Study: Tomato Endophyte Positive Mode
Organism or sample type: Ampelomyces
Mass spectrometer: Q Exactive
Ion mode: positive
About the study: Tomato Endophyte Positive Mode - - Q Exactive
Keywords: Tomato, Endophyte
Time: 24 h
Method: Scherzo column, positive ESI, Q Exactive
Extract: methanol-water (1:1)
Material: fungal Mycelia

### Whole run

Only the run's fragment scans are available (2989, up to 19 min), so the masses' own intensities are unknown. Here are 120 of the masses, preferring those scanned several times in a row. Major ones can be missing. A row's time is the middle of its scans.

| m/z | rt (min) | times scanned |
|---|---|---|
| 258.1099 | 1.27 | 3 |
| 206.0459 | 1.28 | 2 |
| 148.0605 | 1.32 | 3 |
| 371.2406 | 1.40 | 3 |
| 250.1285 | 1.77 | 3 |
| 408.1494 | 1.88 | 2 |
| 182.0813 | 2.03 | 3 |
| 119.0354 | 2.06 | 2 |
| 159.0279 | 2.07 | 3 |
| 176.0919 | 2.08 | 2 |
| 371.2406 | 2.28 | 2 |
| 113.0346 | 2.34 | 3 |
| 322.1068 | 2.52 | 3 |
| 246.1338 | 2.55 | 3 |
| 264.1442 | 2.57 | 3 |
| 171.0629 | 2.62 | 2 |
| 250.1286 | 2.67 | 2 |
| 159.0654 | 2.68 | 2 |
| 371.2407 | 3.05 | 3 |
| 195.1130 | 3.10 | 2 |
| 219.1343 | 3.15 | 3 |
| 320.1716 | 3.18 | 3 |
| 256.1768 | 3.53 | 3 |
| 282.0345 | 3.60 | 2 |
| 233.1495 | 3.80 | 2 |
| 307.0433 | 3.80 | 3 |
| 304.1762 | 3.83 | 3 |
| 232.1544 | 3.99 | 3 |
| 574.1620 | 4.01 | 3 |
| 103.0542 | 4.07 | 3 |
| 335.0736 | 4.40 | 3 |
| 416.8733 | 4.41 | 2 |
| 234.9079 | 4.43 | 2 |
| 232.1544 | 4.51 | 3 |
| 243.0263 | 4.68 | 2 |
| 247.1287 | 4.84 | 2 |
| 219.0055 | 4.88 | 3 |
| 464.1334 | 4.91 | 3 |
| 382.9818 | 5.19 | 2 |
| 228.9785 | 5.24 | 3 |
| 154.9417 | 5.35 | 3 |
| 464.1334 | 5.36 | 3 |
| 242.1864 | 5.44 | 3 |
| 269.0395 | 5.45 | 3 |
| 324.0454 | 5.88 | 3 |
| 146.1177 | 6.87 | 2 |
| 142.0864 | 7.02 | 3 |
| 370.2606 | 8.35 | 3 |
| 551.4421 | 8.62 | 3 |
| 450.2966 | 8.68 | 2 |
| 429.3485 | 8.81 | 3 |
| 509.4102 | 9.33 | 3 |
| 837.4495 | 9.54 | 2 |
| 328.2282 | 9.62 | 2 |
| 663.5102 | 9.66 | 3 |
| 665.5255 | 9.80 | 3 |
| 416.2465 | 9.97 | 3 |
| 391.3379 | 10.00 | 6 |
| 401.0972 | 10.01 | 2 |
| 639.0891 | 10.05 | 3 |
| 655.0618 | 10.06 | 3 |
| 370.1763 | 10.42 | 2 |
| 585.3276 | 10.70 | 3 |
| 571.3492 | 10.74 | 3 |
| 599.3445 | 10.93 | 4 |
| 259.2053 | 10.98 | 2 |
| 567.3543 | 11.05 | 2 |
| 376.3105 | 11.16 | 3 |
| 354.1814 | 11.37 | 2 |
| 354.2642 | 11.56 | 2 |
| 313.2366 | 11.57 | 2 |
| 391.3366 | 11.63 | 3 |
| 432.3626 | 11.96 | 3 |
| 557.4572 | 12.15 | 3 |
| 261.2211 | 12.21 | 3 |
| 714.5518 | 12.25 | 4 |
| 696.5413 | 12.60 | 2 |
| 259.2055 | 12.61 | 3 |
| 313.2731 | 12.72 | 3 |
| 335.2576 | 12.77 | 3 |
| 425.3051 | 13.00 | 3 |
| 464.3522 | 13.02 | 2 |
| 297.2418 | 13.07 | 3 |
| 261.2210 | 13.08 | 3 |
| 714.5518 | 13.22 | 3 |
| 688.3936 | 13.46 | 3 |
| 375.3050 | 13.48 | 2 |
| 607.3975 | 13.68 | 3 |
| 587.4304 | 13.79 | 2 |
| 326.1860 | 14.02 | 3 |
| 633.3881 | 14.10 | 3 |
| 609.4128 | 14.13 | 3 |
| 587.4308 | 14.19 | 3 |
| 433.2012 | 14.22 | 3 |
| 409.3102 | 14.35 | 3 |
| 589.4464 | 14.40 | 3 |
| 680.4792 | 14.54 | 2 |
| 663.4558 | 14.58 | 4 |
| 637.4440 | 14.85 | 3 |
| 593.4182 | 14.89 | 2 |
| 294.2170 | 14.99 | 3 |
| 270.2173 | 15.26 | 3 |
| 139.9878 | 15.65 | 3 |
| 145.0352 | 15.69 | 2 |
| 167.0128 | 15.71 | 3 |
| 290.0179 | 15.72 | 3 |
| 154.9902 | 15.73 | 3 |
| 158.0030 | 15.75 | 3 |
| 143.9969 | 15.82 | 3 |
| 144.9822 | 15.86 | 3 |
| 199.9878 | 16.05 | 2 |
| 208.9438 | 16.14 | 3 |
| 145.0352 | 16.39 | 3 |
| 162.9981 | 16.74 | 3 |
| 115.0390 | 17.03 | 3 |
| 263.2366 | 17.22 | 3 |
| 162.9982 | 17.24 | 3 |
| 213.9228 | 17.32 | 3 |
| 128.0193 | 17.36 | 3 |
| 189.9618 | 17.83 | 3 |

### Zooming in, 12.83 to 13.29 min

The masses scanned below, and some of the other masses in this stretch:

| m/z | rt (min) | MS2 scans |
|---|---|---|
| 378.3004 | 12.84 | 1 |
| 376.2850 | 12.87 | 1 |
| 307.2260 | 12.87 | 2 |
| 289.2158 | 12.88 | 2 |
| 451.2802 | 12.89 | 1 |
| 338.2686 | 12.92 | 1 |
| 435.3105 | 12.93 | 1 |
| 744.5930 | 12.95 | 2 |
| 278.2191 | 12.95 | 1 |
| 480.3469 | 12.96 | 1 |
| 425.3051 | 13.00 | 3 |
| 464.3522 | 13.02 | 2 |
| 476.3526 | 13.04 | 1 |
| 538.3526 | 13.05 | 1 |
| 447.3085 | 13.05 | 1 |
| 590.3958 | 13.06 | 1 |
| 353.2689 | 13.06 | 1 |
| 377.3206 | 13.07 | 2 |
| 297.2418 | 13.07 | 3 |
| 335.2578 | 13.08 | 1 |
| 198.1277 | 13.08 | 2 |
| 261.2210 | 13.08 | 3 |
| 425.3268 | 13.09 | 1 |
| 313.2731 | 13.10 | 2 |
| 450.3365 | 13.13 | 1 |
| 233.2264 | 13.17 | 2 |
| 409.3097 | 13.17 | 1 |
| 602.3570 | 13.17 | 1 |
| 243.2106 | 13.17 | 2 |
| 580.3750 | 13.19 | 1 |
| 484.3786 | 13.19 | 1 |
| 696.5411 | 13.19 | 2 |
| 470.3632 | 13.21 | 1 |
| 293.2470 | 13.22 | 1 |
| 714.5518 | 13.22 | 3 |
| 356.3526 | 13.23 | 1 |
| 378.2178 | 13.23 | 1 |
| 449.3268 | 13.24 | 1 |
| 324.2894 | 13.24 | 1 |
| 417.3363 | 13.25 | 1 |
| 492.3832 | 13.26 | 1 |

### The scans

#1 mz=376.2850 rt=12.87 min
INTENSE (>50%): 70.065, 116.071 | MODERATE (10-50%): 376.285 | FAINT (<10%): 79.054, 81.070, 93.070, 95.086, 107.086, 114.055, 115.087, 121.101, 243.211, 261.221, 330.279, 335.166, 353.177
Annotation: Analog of FA 18:3 amide of leucine; mass difference -16.0313, -CH4. Likely C23H37NO3, observed as [M+H]+. Treat the relationship as a lead only.
Peaks: 70.065 C4H8N+; 79.054 C6H7+; 81.070 C6H9+; 93.070 C7H9+; 95.086 C7H11+; 107.086 C8H11+; 116.071 C5H10NO2+; 121.101 C9H13+; 243.211 C18H27+; 261.221 C18H29O+; 330.279 C22H36NO+ (CH2O2 lost); 376.285 precursor

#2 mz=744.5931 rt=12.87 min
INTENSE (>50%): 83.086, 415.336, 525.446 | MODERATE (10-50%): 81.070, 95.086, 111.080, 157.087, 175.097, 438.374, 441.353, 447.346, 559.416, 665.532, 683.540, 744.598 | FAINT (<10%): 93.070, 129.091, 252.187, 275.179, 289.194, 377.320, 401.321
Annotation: Best ion formula, uncertain: C49H78NO4+.
Peaks: 81.070 C6H9+; 83.086 C6H11+; 93.070 C7H9+; 95.086 C7H11+; 111.080 C7H11O+; 129.091 C7H13O2+; 157.087 C8H13O3+; 175.097 C8H15O4+; 275.179 C21H23+; 377.320 C28H41+; 401.321 C30H41+; 415.336 C31H43+; 438.374 C30H48NO+; 441.353 C33H45+; 447.346 C28H47O4+; 525.446 C39H57+; 559.416 C38H55O3+; 665.532 C47H69O2+; 683.540 C47H71O3+ (C2H7NO lost); 744.598 precursor

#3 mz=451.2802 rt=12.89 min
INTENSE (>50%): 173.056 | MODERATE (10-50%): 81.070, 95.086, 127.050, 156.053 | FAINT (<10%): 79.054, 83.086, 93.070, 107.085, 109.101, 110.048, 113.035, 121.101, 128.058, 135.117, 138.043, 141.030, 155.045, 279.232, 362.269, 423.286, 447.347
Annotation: Best ion formula, uncertain: C24H39N2O6+.
Peaks: 81.070 C6H9+; 93.070 C7H9+; 95.086 C7H11+; 109.101 C8H13+; 127.050 C5H7N2O2+; 156.053 C6H8N2O3+•; 173.056 C6H9N2O4+; 423.286 C23H39N2O5+ (CO lost)

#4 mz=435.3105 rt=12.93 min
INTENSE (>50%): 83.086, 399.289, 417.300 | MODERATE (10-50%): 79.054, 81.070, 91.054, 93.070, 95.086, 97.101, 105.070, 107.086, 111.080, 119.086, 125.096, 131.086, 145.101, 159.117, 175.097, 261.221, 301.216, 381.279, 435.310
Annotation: Composition C26H43O5+; not identified further.
Peaks: 79.054 C6H7+; 81.070 C6H9+; 83.086 C6H11+; 91.054 C7H7+; 93.070 C7H9+; 95.086 C7H11+; 97.101 C7H13+; 105.070 C8H9+; 107.086 C8H11+; 111.080 C7H11O+; 119.086 C9H11+; 125.096 C8H13O+; 131.086 C10H11+; 145.101 C11H13+; 159.117 C12H15+; 175.097 C8H15O4+; 261.221 C18H29O+; 301.216 C20H29O2+; 381.279 C26H37O2+ (3 H2O lost); 399.289 C26H39O3+ (2 H2O lost); 417.300 C26H41O4+ (H2O lost); 435.310 precursor

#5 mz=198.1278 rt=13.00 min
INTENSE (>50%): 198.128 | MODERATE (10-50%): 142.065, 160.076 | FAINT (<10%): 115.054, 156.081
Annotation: Composition C14H16N+; not identified further.

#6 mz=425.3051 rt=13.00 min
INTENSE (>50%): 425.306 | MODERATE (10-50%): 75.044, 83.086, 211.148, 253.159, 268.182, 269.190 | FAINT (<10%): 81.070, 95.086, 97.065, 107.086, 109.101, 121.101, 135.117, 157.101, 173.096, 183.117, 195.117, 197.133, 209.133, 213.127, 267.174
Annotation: Composition C28H41O3+; not identified further. Class: Steroids and steroid derivatives.
Peaks: 75.044 C3H7O2+; 81.070 C6H9+; 83.086 C6H11+; 95.086 C7H11+; 97.065 C6H9O+; 107.086 C8H11+; 109.101 C8H13+; 121.101 C9H13+; 135.117 C10H15+; 157.101 C12H13+; 173.096 C12H13O+; 183.117 C14H15+; 195.117 C15H15+; 197.133 C15H17+; 209.133 C16H17+; 211.148 C16H19+; 213.127 C15H17O+; 253.159 C18H21O+; 267.174 C19H23O+; 268.182 C19H24O+•; 269.190 C19H25O+; 425.306 precursor

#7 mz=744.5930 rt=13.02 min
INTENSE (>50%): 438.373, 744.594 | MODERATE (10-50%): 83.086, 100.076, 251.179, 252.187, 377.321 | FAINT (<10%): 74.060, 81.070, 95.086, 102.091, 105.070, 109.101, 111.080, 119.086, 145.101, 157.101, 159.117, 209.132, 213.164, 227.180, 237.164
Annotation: Tentative formulas, best first: C49H78NO4+ 0.53. Assuming C49H78NO4+: fragments: 438.373 C30H48NO+, 377.321 C28H41+, 251.179 C19H23+, 237.164 C18H21+, 227.180 C17H23+, 213.164 C16H21+, 209.132 C16H17+, 159.117 C12H15+, 157.101 C12H13+, 145.101 C11H13+, 119.086 C9H11+, 111.080 C7H11O+, 109.101 C8H13+, 105.070 C8H9+, 95.086 C7H11+, 83.086 C6H11+, 81.070 C6H9+. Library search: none.

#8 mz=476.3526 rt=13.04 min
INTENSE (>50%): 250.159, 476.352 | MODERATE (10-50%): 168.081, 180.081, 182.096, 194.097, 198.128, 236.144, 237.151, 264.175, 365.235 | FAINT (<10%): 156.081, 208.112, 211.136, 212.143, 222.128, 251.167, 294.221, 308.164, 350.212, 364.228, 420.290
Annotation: Neutral losses: C4H8 to 420.290. Tentative formulas, best first: C32H46NO2+ 0.88. Assuming C32H46NO2+: peaks explained: 420.290 C28H38NO2+, 364.228 C24H30NO2+, 350.212 C23H28NO2+, 308.164 C20H22NO2+, 294.221 C21H28N+, 264.175 C19H22N+, 250.159 C18H20N+, 236.144 C17H18N+, 222.128 C16H16N+, 212.143 C15H18N+, 208.112 C15H14N+, 198.128 C14H16N+, 194.097 C14H12N+, 182.096 C13H12N+, 180.081 C13H10N+, 168.081 C12H10N+, 156.081 C11H10N+. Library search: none.

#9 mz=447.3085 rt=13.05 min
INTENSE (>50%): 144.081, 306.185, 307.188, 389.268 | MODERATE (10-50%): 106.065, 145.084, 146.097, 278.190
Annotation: Best ion formula, uncertain: C25H44NaO5+. Another ion of the same compound would help confirm this.

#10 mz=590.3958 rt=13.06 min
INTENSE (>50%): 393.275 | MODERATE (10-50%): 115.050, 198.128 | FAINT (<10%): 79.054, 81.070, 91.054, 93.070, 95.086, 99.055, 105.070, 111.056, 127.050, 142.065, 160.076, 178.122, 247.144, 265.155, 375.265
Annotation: Low-mass fragments fit 142.065 C10H8N+, 127.050 C5H7N2O2+, 115.050 C4H7N2O2+, 95.086 C7H11+, 81.070 C6H9+. Tentative formulas, best first: C36H52N3O4+ 0.34. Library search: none.

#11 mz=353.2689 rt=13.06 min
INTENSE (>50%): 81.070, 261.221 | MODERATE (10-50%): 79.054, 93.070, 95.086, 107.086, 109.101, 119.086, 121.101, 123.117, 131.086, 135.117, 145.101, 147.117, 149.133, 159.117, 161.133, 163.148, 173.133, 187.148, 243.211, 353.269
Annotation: [M+H]+ of MG 18:3, C21H36O4.
Peaks: 79.054 C6H7+; 81.070 C6H9+; 93.070 C7H9+; 95.086 C7H11+; 107.086 C8H11+; 109.101 C8H13+; 119.086 C9H11+; 121.101 C9H13+; 123.117 C9H15+; 131.086 C10H11+; 135.117 C10H15+; 145.101 C11H13+; 147.117 C11H15+; 149.133 C11H17+; 159.117 C12H15+; 161.133 C12H17+; 163.148 C12H19+; 173.133 C13H17+; 187.148 C14H19+; 243.211 C18H27+; 261.221 C18H29O+ (C3H8O3 lost); 353.269 precursor

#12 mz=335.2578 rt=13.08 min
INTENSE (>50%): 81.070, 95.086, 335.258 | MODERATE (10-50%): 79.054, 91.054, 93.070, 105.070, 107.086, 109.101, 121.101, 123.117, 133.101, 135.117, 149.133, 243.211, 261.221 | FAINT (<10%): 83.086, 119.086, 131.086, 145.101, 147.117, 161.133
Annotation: Comes out with scan 11, and together they fit one molecule, C21H36O4, as [M+H]+ there and [M+H-H2O]+ here. So this ion is probably C21H35O3+.
Peaks: 79.054 C6H7+; 81.070 C6H9+; 83.086 C6H11+; 91.054 C7H7+; 93.070 C7H9+; 95.086 C7H11+; 105.070 C8H9+; 107.086 C8H11+; 109.101 C8H13+; 119.086 C9H11+; 121.101 C9H13+; 123.117 C9H15+; 131.086 C10H11+; 133.101 C10H13+; 135.117 C10H15+; 145.101 C11H13+; 147.117 C11H15+; 149.133 C11H17+; 161.133 C12H17+; 243.211 C18H27+ (C3H8O3 lost); 261.221 C18H29O+ (C3H6O2 lost); 335.258 precursor

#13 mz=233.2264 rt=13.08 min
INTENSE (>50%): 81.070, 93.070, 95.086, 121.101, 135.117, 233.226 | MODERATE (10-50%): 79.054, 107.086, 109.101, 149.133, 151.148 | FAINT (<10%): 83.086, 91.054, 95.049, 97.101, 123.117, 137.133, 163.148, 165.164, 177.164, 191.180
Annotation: Composition C17H29+; not identified further.
Peaks: 79.054 C6H7+; 81.070 C6H9+; 83.086 C6H11+; 91.054 C7H7+; 93.070 C7H9+; 95.086 C7H11+; 107.086 C8H11+; 109.101 C8H13+; 121.101 C9H13+; 123.117 C9H15+; 135.117 C10H15+ (C7H14 lost); 137.133 C10H17+ (C7H12 lost); 149.133 C11H17+ (C6H12 lost); 151.148 C11H19+ (C6H10 lost); 163.148 C12H19+ (C5H10 lost); 165.164 C12H21+ (C5H8 lost); 177.164 C13H21+ (C4H8 lost); 191.180 C14H23+ (C3H6 lost); 233.226 precursor

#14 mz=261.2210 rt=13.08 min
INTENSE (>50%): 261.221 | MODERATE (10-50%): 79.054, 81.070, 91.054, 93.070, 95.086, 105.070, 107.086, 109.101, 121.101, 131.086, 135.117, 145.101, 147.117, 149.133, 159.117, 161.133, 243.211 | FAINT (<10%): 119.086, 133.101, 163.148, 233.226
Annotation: Composition C18H29O+; not identified further. Class: Fatty Acyls.
Peaks: 79.054 C6H7+; 81.070 C6H9+; 91.054 C7H7+; 93.070 C7H9+; 95.086 C7H11+; 105.070 C8H9+; 107.086 C8H11+; 109.101 C8H13+; 119.086 C9H11+; 121.101 C9H13+; 131.086 C10H11+; 133.101 C10H13+; 135.117 C10H15+; 145.101 C11H13+; 147.117 C11H15+; 149.133 C11H17+; 159.117 C12H15+; 161.133 C12H17+; 163.148 C12H19+ (C6H10O lost); 233.226 C17H29+ (CO lost); 243.211 C18H27+ (H2O lost); 261.221 precursor

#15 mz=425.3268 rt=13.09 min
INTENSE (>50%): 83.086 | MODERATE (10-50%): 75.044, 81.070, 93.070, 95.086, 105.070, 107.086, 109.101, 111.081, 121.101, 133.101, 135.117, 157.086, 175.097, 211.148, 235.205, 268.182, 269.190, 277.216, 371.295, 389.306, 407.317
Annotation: Best ion formula, uncertain: C25H45O5+.
Peaks: 75.044 C3H7O2+; 81.070 C6H9+; 83.086 C6H11+; 93.070 C7H9+; 95.086 C7H11+; 105.070 C8H9+; 107.086 C8H11+; 109.101 C8H13+; 111.081 C7H11O+; 121.101 C9H13+; 133.101 C10H13+; 135.117 C10H15+; 157.086 C8H13O3+; 175.097 C8H15O4+; 211.148 C16H19+; 235.205 C16H27O+; 277.216 C18H29O2+; 371.295 C25H39O2+ (3 H2O lost); 389.306 C25H41O3+ (2 H2O lost); 407.317 C25H43O4+ (H2O lost)

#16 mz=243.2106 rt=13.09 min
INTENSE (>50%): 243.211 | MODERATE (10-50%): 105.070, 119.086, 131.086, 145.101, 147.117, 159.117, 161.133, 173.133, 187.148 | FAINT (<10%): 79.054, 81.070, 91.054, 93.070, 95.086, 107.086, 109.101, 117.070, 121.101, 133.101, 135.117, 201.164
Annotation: Composition C18H27+; not identified further.
Peaks: 79.054 C6H7+; 81.070 C6H9+; 91.054 C7H7+; 93.070 C7H9+; 95.086 C7H11+; 105.070 C8H9+; 107.086 C8H11+; 109.101 C8H13+; 117.070 C9H9+; 119.086 C9H11+; 121.101 C9H13+; 131.086 C10H11+; 133.101 C10H13+; 135.117 C10H15+; 145.101 C11H13+ (C7H14 lost); 147.117 C11H15+ (C7H12 lost); 159.117 C12H15+ (C6H12 lost); 161.133 C12H17+ (C6H10 lost); 173.133 C13H17+ (C5H10 lost); 187.148 C14H19+ (C4H8 lost); 201.164 C15H21+ (C3H6 lost); 243.211 precursor
Possible structures for C18H28O [M+H-H2O]+ (probability): CCC=CCC=CCC=CC=CC(O)CC=CCC (in silico): 4%; CCC=CCC=CC=CC(O)CC=CCC=CCC (in silico): 3%; CCC=CCC=CCC=CCC=CC=CC(O)CC (in silico): 3%; not listed: 90%

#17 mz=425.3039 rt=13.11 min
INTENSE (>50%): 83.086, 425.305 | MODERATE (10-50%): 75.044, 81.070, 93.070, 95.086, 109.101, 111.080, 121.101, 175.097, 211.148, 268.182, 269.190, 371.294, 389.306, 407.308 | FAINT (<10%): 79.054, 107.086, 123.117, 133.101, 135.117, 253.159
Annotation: Ion C28H41O3+, likely [M+H]+ of C28H40O3; structure open. Class: Steroids and steroid derivatives.
Peaks: 75.044 C3H7O2+; 79.054 C6H7+; 81.070 C6H9+; 83.086 C6H11+; 93.070 C7H9+; 95.086 C7H11+; 107.086 C8H11+; 109.101 C8H13+; 111.080 C7H11O+; 121.101 C9H13+; 123.117 C9H15+; 133.101 C10H13+; 135.117 C10H15+; 211.148 C16H19+; 253.159 C18H21O+; 268.182 C19H24O+•; 269.190 C19H25O+; 371.294 C25H39O2+ (C3H2O lost); 425.305 precursor
Possible structures for C28H40O3 [M+H]+ (probability): CC(C=CC(C)C(C)(O)CO)C1CCC2=C3C=CC4=CC(=O)CCC4(C)C3CCC21C (in silico): 13%; not listed: 87%

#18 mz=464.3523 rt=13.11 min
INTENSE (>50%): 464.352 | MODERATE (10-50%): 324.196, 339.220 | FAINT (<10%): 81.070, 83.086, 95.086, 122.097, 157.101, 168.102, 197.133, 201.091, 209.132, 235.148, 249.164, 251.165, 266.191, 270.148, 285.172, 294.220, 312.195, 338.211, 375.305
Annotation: Tentative formulas, best first: C31H46NO2+ 0.85. The first would be C31H45NO2 as [M+H]+. Assuming C31H46NO2+: assigned ions: 375.305 C28H39+, 338.211 C22H28NO2+, 324.196 C21H26NO2+, 312.195 C20H26NO2+, 270.148 C17H20NO2+, 266.191 C19H24N+, 249.164 C19H21+, 235.148 C18H19+, 209.132 C16H17+, 201.091 C13H13O2+, 197.133 C15H17+, 168.102 C9H14NO2+, 157.101 C12H13+, 122.097 C8H12N+, 95.086 C7H11+, 83.086 C6H11+, 81.070 C6H9+. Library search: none.

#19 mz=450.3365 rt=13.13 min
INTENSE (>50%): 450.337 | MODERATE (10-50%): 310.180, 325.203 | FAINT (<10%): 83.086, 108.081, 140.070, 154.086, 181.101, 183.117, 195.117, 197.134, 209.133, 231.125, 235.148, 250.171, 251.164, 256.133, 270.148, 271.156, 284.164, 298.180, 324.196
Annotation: Composition C30H44NO2+; not identified further. Another ion of the same compound would help confirm this.
Peaks: 83.086 C6H11+; 108.081 C7H10N+; 154.086 C8H12NO2+; 209.133 C16H17+; 235.148 C18H19+; 256.133 C16H18NO2+; 270.148 C17H20NO2+; 271.156 C17H21NO2+•; 298.180 C19H24NO2+; 310.180 C20H24NO2+; 324.196 C21H26NO2+; 325.203 C21H27NO2+•; 450.337 precursor

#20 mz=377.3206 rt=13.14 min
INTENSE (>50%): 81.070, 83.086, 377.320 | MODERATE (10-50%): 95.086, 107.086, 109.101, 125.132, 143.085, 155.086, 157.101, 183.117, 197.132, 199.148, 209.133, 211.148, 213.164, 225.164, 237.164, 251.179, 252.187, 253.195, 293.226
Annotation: Composition C28H41+; not identified further. Class: Steroids and steroid derivatives.
Peaks: 81.070 C6H9+; 83.086 C6H11+; 95.086 C7H11+; 107.086 C8H11+; 109.101 C8H13+; 125.132 C9H17+; 143.085 C11H11+; 155.086 C12H11+; 157.101 C12H13+; 183.117 C14H15+; 197.132 C15H17+; 199.148 C15H19+; 209.133 C16H17+; 211.148 C16H19+; 213.164 C16H21+; 225.164 C17H21+; 237.164 C18H21+; 251.179 C19H23+; 252.187 C19H24+•; 253.195 C19H25+; 293.226 C22H29+ (C6H12 lost); 377.320 precursor
Possible structures (probability): CC(C)C(C)C=CC(C)C1CCC2C3=CC=C4C=CCCC4(C)C3=CCC21C as [M+H]+: 10%; 1alpha-hydroxyvitamin D2, C=C1C(=CC=C2CCCC3(C)C2CCC3C(C)C=CC(C)C(C)C)CC(O)CC1O as [M+H-2H2O]+: 3%; not listed: 87%

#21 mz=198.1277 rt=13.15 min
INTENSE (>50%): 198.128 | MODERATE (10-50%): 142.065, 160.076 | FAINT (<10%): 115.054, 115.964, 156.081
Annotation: Composition C14H16N+; not identified further.

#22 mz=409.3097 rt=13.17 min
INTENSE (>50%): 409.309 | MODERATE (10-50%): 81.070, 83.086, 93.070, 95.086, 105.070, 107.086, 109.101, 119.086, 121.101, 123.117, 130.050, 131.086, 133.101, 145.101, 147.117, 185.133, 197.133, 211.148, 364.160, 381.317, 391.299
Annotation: Neutral losses: H2O to 391.299. Low-mass fragments fit 147.117 C11H15+, 145.101 C11H13+, 133.101 C10H13+, 131.086 C10H11+, 130.050 C5H8NO3+, 123.117 C9H15+, 121.101 C9H13+, 119.086 C9H11+, 109.101 C8H13+, 107.086 C8H11+, 105.070 C8H9+, 95.086 C7H11+, 93.070 C7H9+, 83.086 C6H11+, 81.070 C6H9+. No formula scored well. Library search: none.

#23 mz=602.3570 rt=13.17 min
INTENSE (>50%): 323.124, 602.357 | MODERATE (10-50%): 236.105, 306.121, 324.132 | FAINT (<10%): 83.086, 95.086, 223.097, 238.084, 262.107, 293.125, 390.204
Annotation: Tentative formulas, best first: C34H49N3NaO5+ 0.10. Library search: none.

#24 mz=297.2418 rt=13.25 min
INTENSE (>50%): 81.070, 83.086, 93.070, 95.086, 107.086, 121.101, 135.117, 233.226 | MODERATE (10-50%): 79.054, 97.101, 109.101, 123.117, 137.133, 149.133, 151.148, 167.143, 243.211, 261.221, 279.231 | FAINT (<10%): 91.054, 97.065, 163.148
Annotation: Composition C18H33O3+; not identified further.
Peaks: 79.054 C6H7+; 81.070 C6H9+; 83.086 C6H11+; 91.054 C7H7+; 93.070 C7H9+; 95.086 C7H11+; 97.065 C6H9O+; 97.101 C7H13+; 107.086 C8H11+; 109.101 C8H13+; 121.101 C9H13+; 123.117 C9H15+; 135.117 C10H15+; 137.133 C10H17+; 149.133 C11H17+; 151.148 C11H19+; 163.148 C12H19+; 167.143 C11H19O+; 233.226 C17H29+ (CH2O2 + H2O lost); 243.211 C18H27+ (3 H2O lost); 261.221 C18H29O+ (2 H2O lost); 279.231 C18H31O2+ (H2O lost)

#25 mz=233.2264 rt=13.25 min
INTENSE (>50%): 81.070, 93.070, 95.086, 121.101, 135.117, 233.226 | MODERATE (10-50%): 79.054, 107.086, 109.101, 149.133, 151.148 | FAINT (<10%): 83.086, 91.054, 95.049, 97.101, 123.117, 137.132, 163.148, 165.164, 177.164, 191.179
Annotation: Composition C17H29+; not identified further.
Peaks: 79.054 C6H7+; 81.070 C6H9+; 83.086 C6H11+; 91.054 C7H7+; 93.070 C7H9+; 95.086 C7H11+; 97.101 C7H13+; 107.086 C8H11+; 109.101 C8H13+; 121.101 C9H13+; 123.117 C9H15+; 135.117 C10H15+ (C7H14 lost); 137.132 C10H17+ (C7H12 lost); 149.133 C11H17+ (C6H12 lost); 151.148 C11H19+ (C6H10 lost); 163.148 C12H19+ (C5H10 lost); 191.179 C14H23+ (C3H6 lost); 233.226 precursor

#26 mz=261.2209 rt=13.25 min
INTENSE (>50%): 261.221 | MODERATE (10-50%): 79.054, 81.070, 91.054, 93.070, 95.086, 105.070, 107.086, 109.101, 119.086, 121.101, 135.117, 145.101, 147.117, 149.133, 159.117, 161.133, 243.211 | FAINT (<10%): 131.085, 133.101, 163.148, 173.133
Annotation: Composition C18H29O+; not identified further. Class: Fatty Acyls.
Peaks: 79.054 C6H7+; 81.070 C6H9+; 91.054 C7H7+; 93.070 C7H9+; 95.086 C7H11+; 105.070 C8H9+; 107.086 C8H11+; 109.101 C8H13+; 119.086 C9H11+; 121.101 C9H13+; 131.085 C10H11+; 133.101 C10H13+; 135.117 C10H15+; 145.101 C11H13+; 147.117 C11H15+; 149.133 C11H17+; 159.117 C12H15+; 161.133 C12H17+; 163.148 C12H19+ (C6H10O lost); 173.133 C13H17+ (C5H12O lost); 243.211 C18H27+ (H2O lost); 261.221 precursor

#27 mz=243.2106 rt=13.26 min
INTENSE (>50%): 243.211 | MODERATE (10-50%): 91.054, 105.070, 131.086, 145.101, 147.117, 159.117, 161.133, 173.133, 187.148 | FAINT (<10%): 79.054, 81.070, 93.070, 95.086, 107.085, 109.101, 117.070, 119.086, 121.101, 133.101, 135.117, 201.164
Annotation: Composition C18H27+; not identified further.
Peaks: 79.054 C6H7+; 81.070 C6H9+; 91.054 C7H7+; 93.070 C7H9+; 95.086 C7H11+; 105.070 C8H9+; 107.085 C8H11+; 109.101 C8H13+; 117.070 C9H9+; 119.086 C9H11+; 121.101 C9H13+; 131.086 C10H11+; 133.101 C10H13+; 135.117 C10H15+; 145.101 C11H13+ (C7H14 lost); 147.117 C11H15+ (C7H12 lost); 159.117 C12H15+ (C6H12 lost); 161.133 C12H17+ (C6H10 lost); 173.133 C13H17+ (C5H10 lost); 187.148 C14H19+ (C4H8 lost); 201.164 C15H21+ (C3H6 lost); 243.211 precursor

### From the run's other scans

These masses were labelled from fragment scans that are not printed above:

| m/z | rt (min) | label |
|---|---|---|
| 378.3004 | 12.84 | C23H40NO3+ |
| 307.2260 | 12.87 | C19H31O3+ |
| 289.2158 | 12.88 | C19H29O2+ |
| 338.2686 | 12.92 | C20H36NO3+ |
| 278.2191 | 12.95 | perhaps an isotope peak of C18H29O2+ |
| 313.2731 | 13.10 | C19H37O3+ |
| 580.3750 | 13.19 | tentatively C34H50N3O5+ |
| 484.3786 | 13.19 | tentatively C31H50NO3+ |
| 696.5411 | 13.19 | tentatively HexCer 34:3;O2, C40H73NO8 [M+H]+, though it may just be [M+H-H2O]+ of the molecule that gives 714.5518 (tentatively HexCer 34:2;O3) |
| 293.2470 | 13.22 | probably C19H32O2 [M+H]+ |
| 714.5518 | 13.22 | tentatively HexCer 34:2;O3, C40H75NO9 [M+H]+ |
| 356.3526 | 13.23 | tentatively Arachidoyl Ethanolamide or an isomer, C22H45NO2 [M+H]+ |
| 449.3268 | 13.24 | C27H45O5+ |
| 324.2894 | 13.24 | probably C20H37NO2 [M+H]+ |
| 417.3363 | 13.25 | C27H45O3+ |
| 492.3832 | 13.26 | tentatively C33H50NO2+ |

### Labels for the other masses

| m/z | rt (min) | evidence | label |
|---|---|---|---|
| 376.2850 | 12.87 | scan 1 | probably C23H37NO3 [M+H]+ |
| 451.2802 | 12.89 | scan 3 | tentatively C24H39N2O6+ |
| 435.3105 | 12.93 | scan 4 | C26H43O5+ |
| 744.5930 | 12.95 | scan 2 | tentatively C49H78NO4+ |
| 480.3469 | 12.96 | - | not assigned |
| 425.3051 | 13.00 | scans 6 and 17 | probably C28H40O3 [M+H]+ |
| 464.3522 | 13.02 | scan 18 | not assigned |
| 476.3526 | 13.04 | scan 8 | not assigned |
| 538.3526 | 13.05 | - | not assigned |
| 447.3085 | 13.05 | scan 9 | tentatively C25H44NaO5+ |
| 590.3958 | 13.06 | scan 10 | not assigned |
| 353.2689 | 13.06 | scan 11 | MG 18:3, C21H36O4 [M+H]+ |
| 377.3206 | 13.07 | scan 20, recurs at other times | C28H41+ (perhaps background, or a peak's tail) |
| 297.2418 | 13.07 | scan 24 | C18H33O3+ |
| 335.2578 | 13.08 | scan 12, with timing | probably [M+H-H2O]+ of the molecule that gives 353.2689 (MG 18:3) |
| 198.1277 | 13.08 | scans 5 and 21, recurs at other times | probably C14H16N+ (perhaps background, or a peak's tail) |
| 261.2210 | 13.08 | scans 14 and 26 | C18H29O+ |
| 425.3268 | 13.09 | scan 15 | tentatively C25H45O5+ |
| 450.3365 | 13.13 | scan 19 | probably C30H44NO2+ |
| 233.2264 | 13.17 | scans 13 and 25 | C17H29+ |
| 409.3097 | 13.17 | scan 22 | not assigned |
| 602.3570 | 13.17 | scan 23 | not assigned |
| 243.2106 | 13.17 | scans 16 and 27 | C18H27+ |
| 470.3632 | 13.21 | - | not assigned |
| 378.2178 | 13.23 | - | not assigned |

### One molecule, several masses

- At 13.06 min, 2 masses probably come from one molecule, MG 18:3 (C21H36O4): 353.2689 [M+H]+ and 335.2578 [M+H-H2O]+.